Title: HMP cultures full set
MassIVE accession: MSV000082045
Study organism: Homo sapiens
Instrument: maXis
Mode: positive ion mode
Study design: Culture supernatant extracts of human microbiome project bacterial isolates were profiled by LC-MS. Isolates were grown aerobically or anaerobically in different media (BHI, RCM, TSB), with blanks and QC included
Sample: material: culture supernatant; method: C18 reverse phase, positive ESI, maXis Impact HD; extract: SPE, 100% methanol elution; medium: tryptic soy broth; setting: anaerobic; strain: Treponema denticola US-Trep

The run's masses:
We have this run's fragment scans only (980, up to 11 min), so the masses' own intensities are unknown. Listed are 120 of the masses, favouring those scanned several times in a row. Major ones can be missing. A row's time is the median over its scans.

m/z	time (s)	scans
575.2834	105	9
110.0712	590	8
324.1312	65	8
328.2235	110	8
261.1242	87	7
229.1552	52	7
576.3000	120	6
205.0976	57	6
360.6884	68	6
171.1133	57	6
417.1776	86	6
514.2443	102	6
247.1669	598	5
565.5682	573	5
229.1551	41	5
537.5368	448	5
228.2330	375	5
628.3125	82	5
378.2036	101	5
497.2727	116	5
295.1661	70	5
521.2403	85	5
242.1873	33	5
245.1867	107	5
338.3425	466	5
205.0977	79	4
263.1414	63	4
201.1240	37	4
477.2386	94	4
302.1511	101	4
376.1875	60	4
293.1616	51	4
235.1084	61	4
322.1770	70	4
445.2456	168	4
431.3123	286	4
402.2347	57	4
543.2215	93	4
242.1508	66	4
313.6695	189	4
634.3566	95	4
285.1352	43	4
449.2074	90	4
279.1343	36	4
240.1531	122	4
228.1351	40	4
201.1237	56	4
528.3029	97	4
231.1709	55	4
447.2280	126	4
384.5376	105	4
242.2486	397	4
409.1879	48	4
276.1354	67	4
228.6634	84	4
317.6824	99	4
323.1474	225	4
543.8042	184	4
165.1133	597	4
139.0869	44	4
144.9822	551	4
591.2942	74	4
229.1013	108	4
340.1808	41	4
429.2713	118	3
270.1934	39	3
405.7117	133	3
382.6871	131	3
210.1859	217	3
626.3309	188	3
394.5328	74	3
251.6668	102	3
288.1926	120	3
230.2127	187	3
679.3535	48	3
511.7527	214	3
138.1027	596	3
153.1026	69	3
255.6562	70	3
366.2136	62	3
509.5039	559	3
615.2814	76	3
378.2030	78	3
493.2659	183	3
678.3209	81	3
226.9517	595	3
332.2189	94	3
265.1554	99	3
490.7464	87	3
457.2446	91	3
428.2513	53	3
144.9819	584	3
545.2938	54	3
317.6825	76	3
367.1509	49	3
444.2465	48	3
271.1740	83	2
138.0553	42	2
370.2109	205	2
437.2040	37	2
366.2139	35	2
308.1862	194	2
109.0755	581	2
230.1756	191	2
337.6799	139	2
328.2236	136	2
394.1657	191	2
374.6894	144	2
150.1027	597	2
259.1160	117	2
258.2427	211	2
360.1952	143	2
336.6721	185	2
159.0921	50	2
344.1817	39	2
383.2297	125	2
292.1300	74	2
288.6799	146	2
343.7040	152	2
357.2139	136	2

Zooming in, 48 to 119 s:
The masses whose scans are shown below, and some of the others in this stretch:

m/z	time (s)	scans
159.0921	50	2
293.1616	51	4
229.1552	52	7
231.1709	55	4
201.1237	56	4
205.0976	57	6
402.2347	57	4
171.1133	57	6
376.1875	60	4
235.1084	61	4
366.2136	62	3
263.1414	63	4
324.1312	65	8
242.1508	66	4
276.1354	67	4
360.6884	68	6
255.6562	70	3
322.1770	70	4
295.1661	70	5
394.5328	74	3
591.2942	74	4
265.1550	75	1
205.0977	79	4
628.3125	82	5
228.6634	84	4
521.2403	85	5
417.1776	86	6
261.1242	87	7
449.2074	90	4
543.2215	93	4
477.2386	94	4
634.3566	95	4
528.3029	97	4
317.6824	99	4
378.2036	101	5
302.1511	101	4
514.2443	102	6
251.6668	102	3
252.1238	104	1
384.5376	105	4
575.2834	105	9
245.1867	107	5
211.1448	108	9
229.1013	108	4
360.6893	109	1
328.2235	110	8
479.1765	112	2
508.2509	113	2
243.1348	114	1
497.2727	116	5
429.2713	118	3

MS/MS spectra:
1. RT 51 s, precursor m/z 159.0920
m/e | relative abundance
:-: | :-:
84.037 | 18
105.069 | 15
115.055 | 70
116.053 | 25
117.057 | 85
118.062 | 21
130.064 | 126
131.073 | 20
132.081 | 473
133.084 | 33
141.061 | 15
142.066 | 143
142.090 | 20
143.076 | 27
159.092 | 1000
C10H11N2+; most likely C10H10N2 as [M+H]+. No structure assigned. Confidence 0.92. Likely class: Indoles and derivatives.
Possible structures for C10H10N2 [M+H]+ (probability): 39% 1,2,3,4-tetrahydropyrrolo[2,3-b]indole, c1ccc2c3c([nH]c2c1)NCC3; 10% 3-(aziridin-2-yl)-1H-indole, c1ccc2c(C3CN3)c[nH]c2c1; 6% 2-(1H-indol-3-yl)ethanimine, N=CCc1c[nH]c2ccccc12; 45% not listed
Peaks: 159.092 precursor; 142.066 C10H8N+ (loss of NH3); 132.081 C9H10N+ (loss of HCN); 130.064 C9H8N+ (loss of CH3N); 117.057 C8H7N+•; 115.055 C9H7+ (loss of CH4N2)

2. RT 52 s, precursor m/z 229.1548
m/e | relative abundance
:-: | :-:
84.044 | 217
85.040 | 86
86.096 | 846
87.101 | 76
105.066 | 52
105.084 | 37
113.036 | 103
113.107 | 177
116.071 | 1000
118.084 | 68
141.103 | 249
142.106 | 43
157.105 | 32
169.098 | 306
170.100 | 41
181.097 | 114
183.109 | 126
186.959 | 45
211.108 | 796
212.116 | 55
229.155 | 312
C11H21N2O3+; most likely C11H20N2O3 as [M+H]+. No structure assigned. Confidence 0.92.
Peaks: 229.155 precursor; 181.097 C9H13N2O2+; 169.098 C8H13N2O2+ (loss of C3H8O); 141.103 C7H13N2O+ (loss of C4H8O2); 116.071 C5H10NO2+ (loss of C6H11NO); 113.107 C6H13N2+ (loss of C5H8O3); 105.066 C3H9N2O2+ (loss of C8H12O); 86.096 C5H12N+ (loss of C6H9NO3); 85.040 C3H5N2O+ (loss of C8H16O2); 84.044 C4H6NO+ (loss of C7H15NO2)

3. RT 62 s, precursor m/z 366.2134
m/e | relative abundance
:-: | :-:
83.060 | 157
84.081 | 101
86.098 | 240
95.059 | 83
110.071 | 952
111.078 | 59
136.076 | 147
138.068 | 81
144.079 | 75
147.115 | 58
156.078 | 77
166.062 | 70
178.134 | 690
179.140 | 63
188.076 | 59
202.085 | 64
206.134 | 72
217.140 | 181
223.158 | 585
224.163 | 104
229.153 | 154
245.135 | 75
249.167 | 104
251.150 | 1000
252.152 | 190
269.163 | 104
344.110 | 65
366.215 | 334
C17H28N5O4+; most likely C17H27N5O4 as [M+H]+. No structure assigned. Confidence 0.95.
Possible structures for C17H27N5O4 [M+H]+ (probability): 44% CC(C)CC(NC(=O)C(N)Cc1cnc[nH]1)C(=O)N1CCCC1C(=O)O; 16% CCC(C)C(NC(=O)C(N)Cc1cnc[nH]1)C(=O)N1CCCC1C(=O)O; 40% not listed
Peaks: 366.215 precursor; 251.150 C12H19N4O2+ (loss of C5H9NO2); 223.158 C13H21NO2+•; 179.140 C7H19N2O3+ (loss of C10H9N3O); 178.134 C10H16N3+ (loss of C7H12N2O4); 166.062 C7H8N3O2+; 136.076 C8H10NO+; 110.071 C5H8N3+; 86.098 C5H12N+; 84.081 C5H10N+; 83.060 C4H7N2+

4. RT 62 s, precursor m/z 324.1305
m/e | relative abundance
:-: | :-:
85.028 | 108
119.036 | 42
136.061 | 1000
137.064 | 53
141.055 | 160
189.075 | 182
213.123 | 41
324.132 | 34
C13H18N5O5+; most likely C13H17N5O5 as [M+H]+. No structure assigned. Confidence 0.98.
Possible structures for C13H17N5O5 [M+H]+ (probability): 23% CCC(=O)OC1C(O)C(CO)OC1n1cnc2c(N)ncnc21; 12% CCOC1OC2C(CO)OC(n3cnc4c(N)ncnc43)C2O1; 3% CCC(=O)OC1C(CO)OC(n2cnc3c(N)ncnc32)C1O; 62% not listed
Peaks: 324.132 precursor; 213.123 C10H17N2O3+ (loss of C3HN3O2); 141.055 C7H9O3+ (loss of C6H9N5O2); 119.036 C5H3N4+; 85.028 C4H5O2+

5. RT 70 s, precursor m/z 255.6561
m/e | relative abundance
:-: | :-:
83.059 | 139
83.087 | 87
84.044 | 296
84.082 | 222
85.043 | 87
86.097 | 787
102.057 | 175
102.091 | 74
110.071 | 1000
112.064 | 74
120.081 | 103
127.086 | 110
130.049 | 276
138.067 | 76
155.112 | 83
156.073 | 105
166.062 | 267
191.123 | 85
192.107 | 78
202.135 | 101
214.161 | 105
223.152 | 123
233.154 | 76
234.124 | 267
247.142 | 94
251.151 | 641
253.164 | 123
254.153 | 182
Formula: undetermined. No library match.

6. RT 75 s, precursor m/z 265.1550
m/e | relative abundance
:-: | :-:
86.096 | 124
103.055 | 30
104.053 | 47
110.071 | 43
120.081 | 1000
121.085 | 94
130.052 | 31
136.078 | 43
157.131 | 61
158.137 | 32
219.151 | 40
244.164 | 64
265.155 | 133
[M+H]+ of C14H20N2O3: Phenylalanylvaline, CC(C)C(NC(=O)C(N)Cc1ccccc1)C(=O)O, or an isomer much like it. Confidence 0.91.
Peaks: 265.155 precursor; 86.096 C5H12N+ (loss of C9H9NO3)

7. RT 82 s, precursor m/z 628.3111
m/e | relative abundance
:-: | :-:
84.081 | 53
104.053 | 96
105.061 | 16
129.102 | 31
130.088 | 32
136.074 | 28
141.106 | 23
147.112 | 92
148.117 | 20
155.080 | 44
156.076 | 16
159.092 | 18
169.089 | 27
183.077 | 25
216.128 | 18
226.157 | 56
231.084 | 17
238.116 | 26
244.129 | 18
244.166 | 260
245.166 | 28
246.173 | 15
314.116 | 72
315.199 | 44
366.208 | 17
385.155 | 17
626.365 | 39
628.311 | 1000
C27H46N7O8S+; most likely C27H45N7O8S as [M+H]+. No structure assigned. Confidence 0.92.
Possible structures for C27H45N7O8S [M+H]+ (probability): 20% CSCCC(NC(=O)C(C)NC(=O)C1CCC(=O)N1)C(=O)NC(C)C(=O)N1CCCC1C(=O)NC(CCCCN)C(=O)O (in silico); 80% not listed
Peaks: 628.311 precursor; 385.155 C16H25N4O5S+; 245.166 C15H21N2O+; 244.166 C11H22N3O3+; 238.116 C6H16N5O5+; 226.157 C11H20N3O2+; 216.128 C8H18N5S+; 183.077 C8H11N2O3+; 169.089 C12H11N+•; 159.092 C10H11N2+; 155.080 C5H9N5O+•; 130.088 C6H12NO2+; 129.102 C6H13N2O+; 104.053 C4H10NS+; 84.081 C5H10N+

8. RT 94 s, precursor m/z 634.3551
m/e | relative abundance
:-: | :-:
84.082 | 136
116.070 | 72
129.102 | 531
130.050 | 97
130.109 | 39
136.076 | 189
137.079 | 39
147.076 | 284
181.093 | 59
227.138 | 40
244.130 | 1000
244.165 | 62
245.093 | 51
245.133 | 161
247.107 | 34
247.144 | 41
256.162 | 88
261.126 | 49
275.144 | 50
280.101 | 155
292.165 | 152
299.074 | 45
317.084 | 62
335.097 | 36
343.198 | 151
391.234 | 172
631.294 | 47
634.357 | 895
C30H48N7O8+; most likely C30H47N7O8 as [M+H]+. No structure assigned. Confidence 0.95. Likely class: Carboxylic acids and derivatives.
Possible structures for C30H47N7O8 [M+H]+ (probability): 21% CC(C)C(NC(=O)C(CCCCN)NC(=O)C(N)Cc1ccc(O)cc1)C(=O)N1CCCC1C(=O)NC(CCC(N)=O)C(=O)O (in silico); 4% CC(C)C(NC(=O)C(Cc1ccc(O)cc1)NC(=O)C(N)CCCCN)C(=O)N1CCCC1C(=O)NC(CCC(N)=O)C(=O)O (in silico); 75% not listed
Peaks: 634.357 precursor; 343.198 C15H27N4O5+; 299.074 C9H11N6O6+; 275.144 C20H19O+; 261.126 C14H17N2O3+; 256.162 C7H22N5O5+; 247.144 C14H19N2O2+; 245.093 C13H13N2O3+; 181.093 C4H13N4O4+; 147.076 C5H11N2O3+; 136.076 C8H10NO+; 130.050 C5H8NO3+; 129.102 C6H13N2O+; 116.070 C5H10NO2+; 84.082 C5H10N+

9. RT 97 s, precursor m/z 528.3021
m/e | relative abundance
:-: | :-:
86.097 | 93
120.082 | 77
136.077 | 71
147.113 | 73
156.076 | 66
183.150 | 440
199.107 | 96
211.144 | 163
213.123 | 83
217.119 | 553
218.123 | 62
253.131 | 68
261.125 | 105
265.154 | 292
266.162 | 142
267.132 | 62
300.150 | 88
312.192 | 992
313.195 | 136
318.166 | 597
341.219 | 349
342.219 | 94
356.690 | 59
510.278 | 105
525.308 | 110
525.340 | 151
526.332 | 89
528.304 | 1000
C24H42N5O8+; most likely C24H41N5O8 as [M+H]+. No structure assigned. Confidence 0.95.
Peaks: 528.304 precursor; 318.166 C13H24N3O6+; 312.192 C15H26N3O4+; 267.132 C8H19N4O6+; 261.125 C14H17N2O3+; 217.119 C9H17N2O4+; 213.123 C10H17N2O3+; 211.144 C11H19N2O2+; 199.107 C9H15N2O3+; 183.150 C10H19N2O+; 156.076 C6H10N3O2+; 147.113 C6H15N2O2+; 86.097 C5H12N+

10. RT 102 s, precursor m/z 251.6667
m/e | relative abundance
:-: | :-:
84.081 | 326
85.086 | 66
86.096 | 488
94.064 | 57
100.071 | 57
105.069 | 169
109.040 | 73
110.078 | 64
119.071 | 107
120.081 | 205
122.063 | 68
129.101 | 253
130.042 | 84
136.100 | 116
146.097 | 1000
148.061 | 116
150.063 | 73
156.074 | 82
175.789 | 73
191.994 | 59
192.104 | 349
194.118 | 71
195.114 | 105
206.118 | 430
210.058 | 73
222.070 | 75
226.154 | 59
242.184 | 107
Formula: undetermined. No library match.

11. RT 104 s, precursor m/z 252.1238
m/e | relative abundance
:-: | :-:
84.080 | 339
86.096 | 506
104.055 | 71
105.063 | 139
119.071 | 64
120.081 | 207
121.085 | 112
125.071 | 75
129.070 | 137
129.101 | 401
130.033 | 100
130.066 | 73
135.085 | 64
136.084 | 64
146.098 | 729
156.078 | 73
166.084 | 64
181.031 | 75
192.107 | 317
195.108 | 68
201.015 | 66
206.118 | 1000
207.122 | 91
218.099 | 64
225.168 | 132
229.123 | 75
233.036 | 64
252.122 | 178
C13H18NO4+; most likely C13H17NO4 as [M+H]+. No structure assigned. Confidence 0.87.
Possible structures for C13H17NO4 [M+H]+ (probability): 14% 1-methyl hydrogen 3-phenyl-2(s),2'(s)-iminodipropionate, COC(=O)C(Cc1ccccc1)NC(C)C(=O)O; 86% not listed
Peaks: 252.122 precursor; 206.118 C12H16NO2+ (loss of CH2O2); 146.098 C10H12N+ (loss of C3H6O4); 130.066 C9H8N+ (loss of C4H10O4); 129.070 C10H9+ (loss of C3H9NO4); 119.071 C5H11O3+ (loss of C8H7NO); 86.096 C5H12N+ (loss of C8H6O4); 84.080 C5H10N+ (loss of C8H8O4)

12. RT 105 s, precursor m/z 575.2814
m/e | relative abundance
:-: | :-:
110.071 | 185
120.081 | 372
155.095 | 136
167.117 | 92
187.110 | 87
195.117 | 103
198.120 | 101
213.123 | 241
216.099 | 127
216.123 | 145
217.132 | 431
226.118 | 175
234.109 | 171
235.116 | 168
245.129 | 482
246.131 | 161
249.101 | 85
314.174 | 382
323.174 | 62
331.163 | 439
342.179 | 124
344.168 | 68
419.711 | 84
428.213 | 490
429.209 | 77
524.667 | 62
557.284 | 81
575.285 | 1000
[M+H]+ of C27H38N6O8; a weak lead is NC(=O)CCC(NC(=O)C1CCCN1C(=O)C1CCCN1C(=O)C(N)Cc1ccccc1)C(=O)NC(CO)C(=O)O or something close to it. Confidence 0.51. Likely class: Polypeptides.
Possible structures for C27H38N6O8 [M+H]+ (probability): 41% NC(=O)CCC(NC(=O)C1CCCN1C(=O)C1CCCN1C(=O)C(N)Cc1ccccc1)C(=O)NC(CO)C(=O)O; 59% not listed
Peaks: 575.285 precursor; 429.209 C17H29N6O7+ (loss of C10H10O); 428.213 C18H30N5O7+ (loss of C9H9NO); 342.179 C14H24N5O5+; 331.163 C13H23N4O6+; 245.129 C14H17N2O2+; 235.116 C6H15N6O4+; 234.109 C8H16N3O5+; 226.118 C10H16N3O3+; 216.099 C8H14N3O4+; 195.117 C15H15+; 187.110 C8H15N2O3+; 167.117 C7H13N5+•; 110.071 C5H8N3+

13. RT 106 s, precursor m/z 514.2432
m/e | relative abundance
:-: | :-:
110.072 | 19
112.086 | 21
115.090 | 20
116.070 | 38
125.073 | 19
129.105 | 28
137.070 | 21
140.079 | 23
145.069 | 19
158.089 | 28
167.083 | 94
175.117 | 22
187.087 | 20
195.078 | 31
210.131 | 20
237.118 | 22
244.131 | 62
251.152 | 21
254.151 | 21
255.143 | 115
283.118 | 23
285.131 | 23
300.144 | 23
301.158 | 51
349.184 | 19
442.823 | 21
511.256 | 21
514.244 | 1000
C21H36N7O6S+; most likely C21H35N7O6S as [M+H]+. No structure assigned. This scan alone may not settle the call. Confidence 0.76.
Peaks: 514.244 precursor; 254.151 C12H20N3O3+; 251.152 C12H19N4O2+; 195.078 C9H11N2O3+; 187.087 C11H11N2O+; 167.083 C8H11N2O2+; 145.069 C7H13OS+; 110.072 C5H8N3+

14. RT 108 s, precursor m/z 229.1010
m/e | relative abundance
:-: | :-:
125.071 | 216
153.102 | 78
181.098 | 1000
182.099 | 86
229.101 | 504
[M+H]+ of C10H16N2O2S; a weak lead is cyclo(methionylpropyl), CSCCC1NC(=O)C2CCCN2C1=O or something close to it. Confidence 0.60.
Peaks: 229.101 precursor; 181.098 C9H13N2O2+ (loss of CH4S); 153.102 C8H13N2O+ (loss of C2H4OS); 125.071 C6H9N2O+ (loss of C4H8OS)

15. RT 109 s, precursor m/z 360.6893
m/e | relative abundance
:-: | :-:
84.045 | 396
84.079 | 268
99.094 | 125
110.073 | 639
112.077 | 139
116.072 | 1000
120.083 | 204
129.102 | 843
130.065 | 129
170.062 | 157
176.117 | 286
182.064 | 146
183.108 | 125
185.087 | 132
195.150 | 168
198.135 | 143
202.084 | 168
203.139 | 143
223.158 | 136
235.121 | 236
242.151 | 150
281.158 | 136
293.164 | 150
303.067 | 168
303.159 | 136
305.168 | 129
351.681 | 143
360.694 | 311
Small ions: 116.072 C5H10NO2+, 112.077 C6H10NO+, 84.045 C4H6NO+. Possible markers: 84.045 (glutamate or glutamine fragment). Formula: undetermined. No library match.

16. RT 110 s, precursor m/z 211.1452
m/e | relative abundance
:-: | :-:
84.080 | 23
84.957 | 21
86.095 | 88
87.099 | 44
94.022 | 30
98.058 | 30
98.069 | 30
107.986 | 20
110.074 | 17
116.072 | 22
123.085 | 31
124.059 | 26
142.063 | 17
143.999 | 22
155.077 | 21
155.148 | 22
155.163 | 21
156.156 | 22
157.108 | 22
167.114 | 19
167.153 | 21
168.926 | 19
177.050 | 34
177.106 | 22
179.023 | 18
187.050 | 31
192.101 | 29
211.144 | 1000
Best ion formula, uncertain: C11H19N2O2+. This scan alone may not settle the call.

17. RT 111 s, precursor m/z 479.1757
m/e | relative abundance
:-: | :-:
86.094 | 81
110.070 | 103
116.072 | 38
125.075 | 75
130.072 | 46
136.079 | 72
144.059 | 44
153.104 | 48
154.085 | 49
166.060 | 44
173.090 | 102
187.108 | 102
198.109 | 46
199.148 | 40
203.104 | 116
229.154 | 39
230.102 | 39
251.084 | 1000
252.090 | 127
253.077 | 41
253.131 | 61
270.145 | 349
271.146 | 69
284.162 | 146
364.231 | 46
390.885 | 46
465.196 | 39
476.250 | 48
Elutes with scan 14, and together they fit one molecule, C10H16N2O2S, as [M+H]+ there and [2M+Na]+ here. So this ion is probably C20H32N4NaO4S2+.
Peaks: 199.148 C15H19+; 187.108 C8H15N2O3+; 173.090 C5H14N2NaO3+; 166.060 C5H9N3NaO2+; 144.059 C5H10N3S+; 136.079 C5H14NOS+

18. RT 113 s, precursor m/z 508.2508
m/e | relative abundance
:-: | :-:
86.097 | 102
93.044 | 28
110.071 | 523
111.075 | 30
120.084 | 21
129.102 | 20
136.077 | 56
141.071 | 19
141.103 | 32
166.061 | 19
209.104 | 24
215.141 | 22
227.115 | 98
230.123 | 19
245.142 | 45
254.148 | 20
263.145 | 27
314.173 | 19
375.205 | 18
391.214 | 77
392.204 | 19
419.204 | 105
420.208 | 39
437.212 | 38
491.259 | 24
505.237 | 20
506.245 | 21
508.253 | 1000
C22H34N7O7+; most likely C22H33N7O7 as [M+H]+. No structure assigned. Confidence 0.88.
Possible structures for C22H33N7O7 [M+H]+ (probability): 21% CCC(C)C(NC(=O)CNC(=O)C1CCC(=O)N1)C(=O)NC(Cc1cnc[nH]1)C(=O)NC(C)C(=O)O (in silico); 79% not listed
Peaks: 508.253 precursor; 419.204 C19H27N6O5+ (loss of C3H7NO2); 215.141 C10H19N2O3+; 209.104 C9H13N4O2+; 141.103 C7H13N2O+; 136.077 C8H10NO+; 110.071 C5H8N3+; 86.097 C5H12N+

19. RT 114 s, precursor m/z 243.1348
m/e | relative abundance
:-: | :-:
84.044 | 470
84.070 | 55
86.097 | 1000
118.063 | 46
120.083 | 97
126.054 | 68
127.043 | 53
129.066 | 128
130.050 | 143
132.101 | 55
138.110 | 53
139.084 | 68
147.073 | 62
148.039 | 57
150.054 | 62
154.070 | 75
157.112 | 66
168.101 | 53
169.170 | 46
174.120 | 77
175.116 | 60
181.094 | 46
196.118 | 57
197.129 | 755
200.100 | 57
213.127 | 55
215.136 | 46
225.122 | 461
C11H19N2O4+; most likely C11H18N2O4 as [M+H]+. No structure assigned. Confidence 0.80.
Possible structures for C11H18N2O4 [M+H]+ (probability): 7% 3-(5-butan-2-yl-3,6-dioxopiperazin-2-yl)propanoic acid, CCC(C)C1NC(=O)C(CCC(=O)O)NC1=O; 6% PyroglutamylIsoleucine, CCC(C)C(NC(=O)C1CCC(=O)N1)C(=O)O; 5% Pyroglutamylleucine, CC(C)CC(NC(=O)C1CCC(=O)N1)C(=O)O; 82% not listed
Peaks: 225.122 C11H17N2O3+ (loss of H2O); 197.129 C10H17N2O2+ (loss of CH2O2); 150.054 C8H8NO2+; 148.039 C8H6NO2+; 130.050 C5H8NO3+ (loss of C6H11NO); 129.066 C5H9N2O2+ (loss of C6H10O2); 86.097 C5H12N+ (loss of C6H7NO4); 84.044 C4H6NO+ (loss of C7H13NO3)

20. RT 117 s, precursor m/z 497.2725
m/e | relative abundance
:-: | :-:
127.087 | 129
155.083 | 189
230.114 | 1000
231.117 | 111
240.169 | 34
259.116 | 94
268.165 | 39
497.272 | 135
[M+H]+ of C22H36N6O7; a weak lead is CCC(C)C(NC(=O)C1CCCN1C(=O)CN)C(=O)N1CCCC1C(=O)NC(CC(N)=O)C(=O)O or something close to it. Confidence 0.52.
Peaks: 497.272 precursor; 230.114 C9H16N3O4+; 155.083 C7H11N2O2+; 127.087 C6H11N2O+

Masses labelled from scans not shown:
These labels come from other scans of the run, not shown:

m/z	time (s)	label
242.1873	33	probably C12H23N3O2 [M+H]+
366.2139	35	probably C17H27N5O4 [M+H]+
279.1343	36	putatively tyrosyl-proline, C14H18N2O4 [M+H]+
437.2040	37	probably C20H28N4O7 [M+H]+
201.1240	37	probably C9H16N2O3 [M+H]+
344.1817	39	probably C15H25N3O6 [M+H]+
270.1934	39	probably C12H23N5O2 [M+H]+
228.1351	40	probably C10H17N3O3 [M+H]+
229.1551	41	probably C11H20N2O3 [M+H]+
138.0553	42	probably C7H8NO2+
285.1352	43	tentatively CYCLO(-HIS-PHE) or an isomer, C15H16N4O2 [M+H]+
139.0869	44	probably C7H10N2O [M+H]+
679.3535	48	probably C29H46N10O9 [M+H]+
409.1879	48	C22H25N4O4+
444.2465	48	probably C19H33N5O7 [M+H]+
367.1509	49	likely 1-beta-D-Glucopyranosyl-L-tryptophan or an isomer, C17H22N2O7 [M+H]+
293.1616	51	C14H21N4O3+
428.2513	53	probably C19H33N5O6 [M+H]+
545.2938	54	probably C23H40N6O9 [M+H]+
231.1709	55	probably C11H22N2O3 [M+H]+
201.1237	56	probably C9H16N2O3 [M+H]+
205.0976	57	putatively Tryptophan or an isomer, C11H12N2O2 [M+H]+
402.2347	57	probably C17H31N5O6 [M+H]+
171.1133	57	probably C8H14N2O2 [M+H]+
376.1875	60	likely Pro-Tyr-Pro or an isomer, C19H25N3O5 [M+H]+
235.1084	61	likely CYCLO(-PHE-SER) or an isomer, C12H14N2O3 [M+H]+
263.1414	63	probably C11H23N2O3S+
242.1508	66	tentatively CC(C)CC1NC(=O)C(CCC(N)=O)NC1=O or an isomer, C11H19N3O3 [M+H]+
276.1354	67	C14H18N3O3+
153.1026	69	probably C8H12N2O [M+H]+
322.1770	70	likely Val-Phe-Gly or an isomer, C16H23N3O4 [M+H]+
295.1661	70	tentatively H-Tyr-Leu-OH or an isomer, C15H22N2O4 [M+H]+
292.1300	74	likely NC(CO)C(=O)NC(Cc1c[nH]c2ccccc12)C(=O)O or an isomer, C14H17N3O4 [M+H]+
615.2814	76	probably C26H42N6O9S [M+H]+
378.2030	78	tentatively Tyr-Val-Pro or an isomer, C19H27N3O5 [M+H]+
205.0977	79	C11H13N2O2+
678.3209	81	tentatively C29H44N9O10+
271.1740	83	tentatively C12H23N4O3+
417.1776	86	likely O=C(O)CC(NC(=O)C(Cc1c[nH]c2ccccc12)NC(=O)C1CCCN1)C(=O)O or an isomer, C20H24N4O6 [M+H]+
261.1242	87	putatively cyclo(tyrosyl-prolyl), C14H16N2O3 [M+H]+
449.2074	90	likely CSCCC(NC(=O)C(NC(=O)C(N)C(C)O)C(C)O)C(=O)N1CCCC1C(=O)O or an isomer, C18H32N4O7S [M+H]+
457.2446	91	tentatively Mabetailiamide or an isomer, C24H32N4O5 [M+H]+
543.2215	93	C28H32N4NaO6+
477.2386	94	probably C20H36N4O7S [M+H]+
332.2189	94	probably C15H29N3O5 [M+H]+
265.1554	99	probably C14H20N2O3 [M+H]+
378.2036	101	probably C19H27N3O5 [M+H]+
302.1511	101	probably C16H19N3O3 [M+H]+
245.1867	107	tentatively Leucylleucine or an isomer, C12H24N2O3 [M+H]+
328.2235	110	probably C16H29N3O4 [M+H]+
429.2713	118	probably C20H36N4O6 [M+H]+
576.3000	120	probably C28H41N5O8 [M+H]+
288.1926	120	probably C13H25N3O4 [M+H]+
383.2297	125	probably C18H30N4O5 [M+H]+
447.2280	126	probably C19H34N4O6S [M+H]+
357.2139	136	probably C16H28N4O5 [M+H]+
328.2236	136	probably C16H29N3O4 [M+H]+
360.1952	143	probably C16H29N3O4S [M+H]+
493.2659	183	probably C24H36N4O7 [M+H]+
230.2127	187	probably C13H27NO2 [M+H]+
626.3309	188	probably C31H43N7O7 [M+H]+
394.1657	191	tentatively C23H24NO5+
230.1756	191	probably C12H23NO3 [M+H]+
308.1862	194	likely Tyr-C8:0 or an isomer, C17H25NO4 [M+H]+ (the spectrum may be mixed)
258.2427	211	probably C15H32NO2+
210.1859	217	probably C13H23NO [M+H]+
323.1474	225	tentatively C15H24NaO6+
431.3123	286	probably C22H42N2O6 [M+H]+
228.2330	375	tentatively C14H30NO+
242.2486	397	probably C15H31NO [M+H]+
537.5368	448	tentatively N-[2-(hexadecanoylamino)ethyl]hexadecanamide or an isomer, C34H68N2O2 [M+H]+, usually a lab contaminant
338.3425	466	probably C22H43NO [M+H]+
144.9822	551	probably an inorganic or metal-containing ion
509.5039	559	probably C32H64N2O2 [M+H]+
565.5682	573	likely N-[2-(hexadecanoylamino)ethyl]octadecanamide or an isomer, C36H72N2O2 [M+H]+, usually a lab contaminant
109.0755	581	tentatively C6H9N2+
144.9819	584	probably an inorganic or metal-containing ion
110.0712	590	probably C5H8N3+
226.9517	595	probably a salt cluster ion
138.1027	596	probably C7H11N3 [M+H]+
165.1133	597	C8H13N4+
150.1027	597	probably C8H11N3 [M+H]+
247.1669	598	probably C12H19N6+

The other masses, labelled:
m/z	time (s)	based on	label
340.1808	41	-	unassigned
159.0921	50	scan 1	probably C10H10N2 [M+H]+
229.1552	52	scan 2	probably C11H20N2O3 [M+H]+
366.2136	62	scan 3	probably C17H27N5O4 [M+H]+
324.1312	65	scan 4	probably C13H17N5O5 [M+H]+
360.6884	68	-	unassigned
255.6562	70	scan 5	unassigned
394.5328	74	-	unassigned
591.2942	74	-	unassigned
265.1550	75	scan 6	Phenylalanylvaline or an isomer, C14H20N2O3 [M+H]+
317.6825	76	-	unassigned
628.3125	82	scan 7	probably C27H45N7O8S [M+H]+
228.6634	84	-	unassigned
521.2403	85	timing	probably [2M+H]+ of the molecule that gives 261.1242 (putatively cyclo(tyrosyl-prolyl))
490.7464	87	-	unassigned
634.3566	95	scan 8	probably C30H47N7O8 [M+H]+
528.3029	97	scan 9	probably C24H41N5O8 [M+H]+
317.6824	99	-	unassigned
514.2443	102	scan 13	probably C21H35N7O6S [M+H]+
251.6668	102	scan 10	unassigned
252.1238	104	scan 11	probably C13H17NO4 [M+H]+
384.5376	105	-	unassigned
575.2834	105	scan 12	tentatively NC(=O)CCC(NC(=O)C1CCCN1C(=O)C1CCCN1C(=O)C(N)Cc1ccccc1)C(=O)NC(CO)C(=O)O or an isomer, C27H38N6O8 [M+H]+
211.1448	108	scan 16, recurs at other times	tentatively C11H19N2O2+ (perhaps background, or a peak's tail)
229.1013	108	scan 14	tentatively cyclo(methionylpropyl) or an isomer, C10H16N2O2S [M+H]+
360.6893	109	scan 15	unassigned
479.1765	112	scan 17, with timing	probably [2M+Na]+ of the molecule that gives 229.1013 (tentatively cyclo(methionylpropyl) or an isomer)
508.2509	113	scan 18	probably C22H33N7O7 [M+H]+
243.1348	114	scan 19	probably C11H18N2O4 [M+H]+
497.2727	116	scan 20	tentatively CCC(C)C(NC(=O)C1CCCN1C(=O)CN)C(=O)N1CCCC1C(=O)NC(CC(N)=O)C(=O)O or an isomer, C22H36N6O7 [M+H]+
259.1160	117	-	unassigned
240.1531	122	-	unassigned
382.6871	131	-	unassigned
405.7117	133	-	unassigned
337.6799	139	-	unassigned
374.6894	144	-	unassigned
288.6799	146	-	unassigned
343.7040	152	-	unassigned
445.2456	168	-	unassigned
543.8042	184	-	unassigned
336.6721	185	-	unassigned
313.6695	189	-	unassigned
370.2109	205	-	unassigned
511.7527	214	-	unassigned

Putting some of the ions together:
- At 87 s, 2 masses probably come from one molecule, putatively cyclo(tyrosyl-prolyl) (C14H16N2O3): 261.1242 [M+H]+ and 521.2403 [2M+H]+.
- At 108 s, 2 masses probably come from one molecule, tentatively cyclo(methionylpropyl) or an isomer (C10H16N2O2S): 229.1013 [M+H]+ and 479.1765 [2M+Na]+.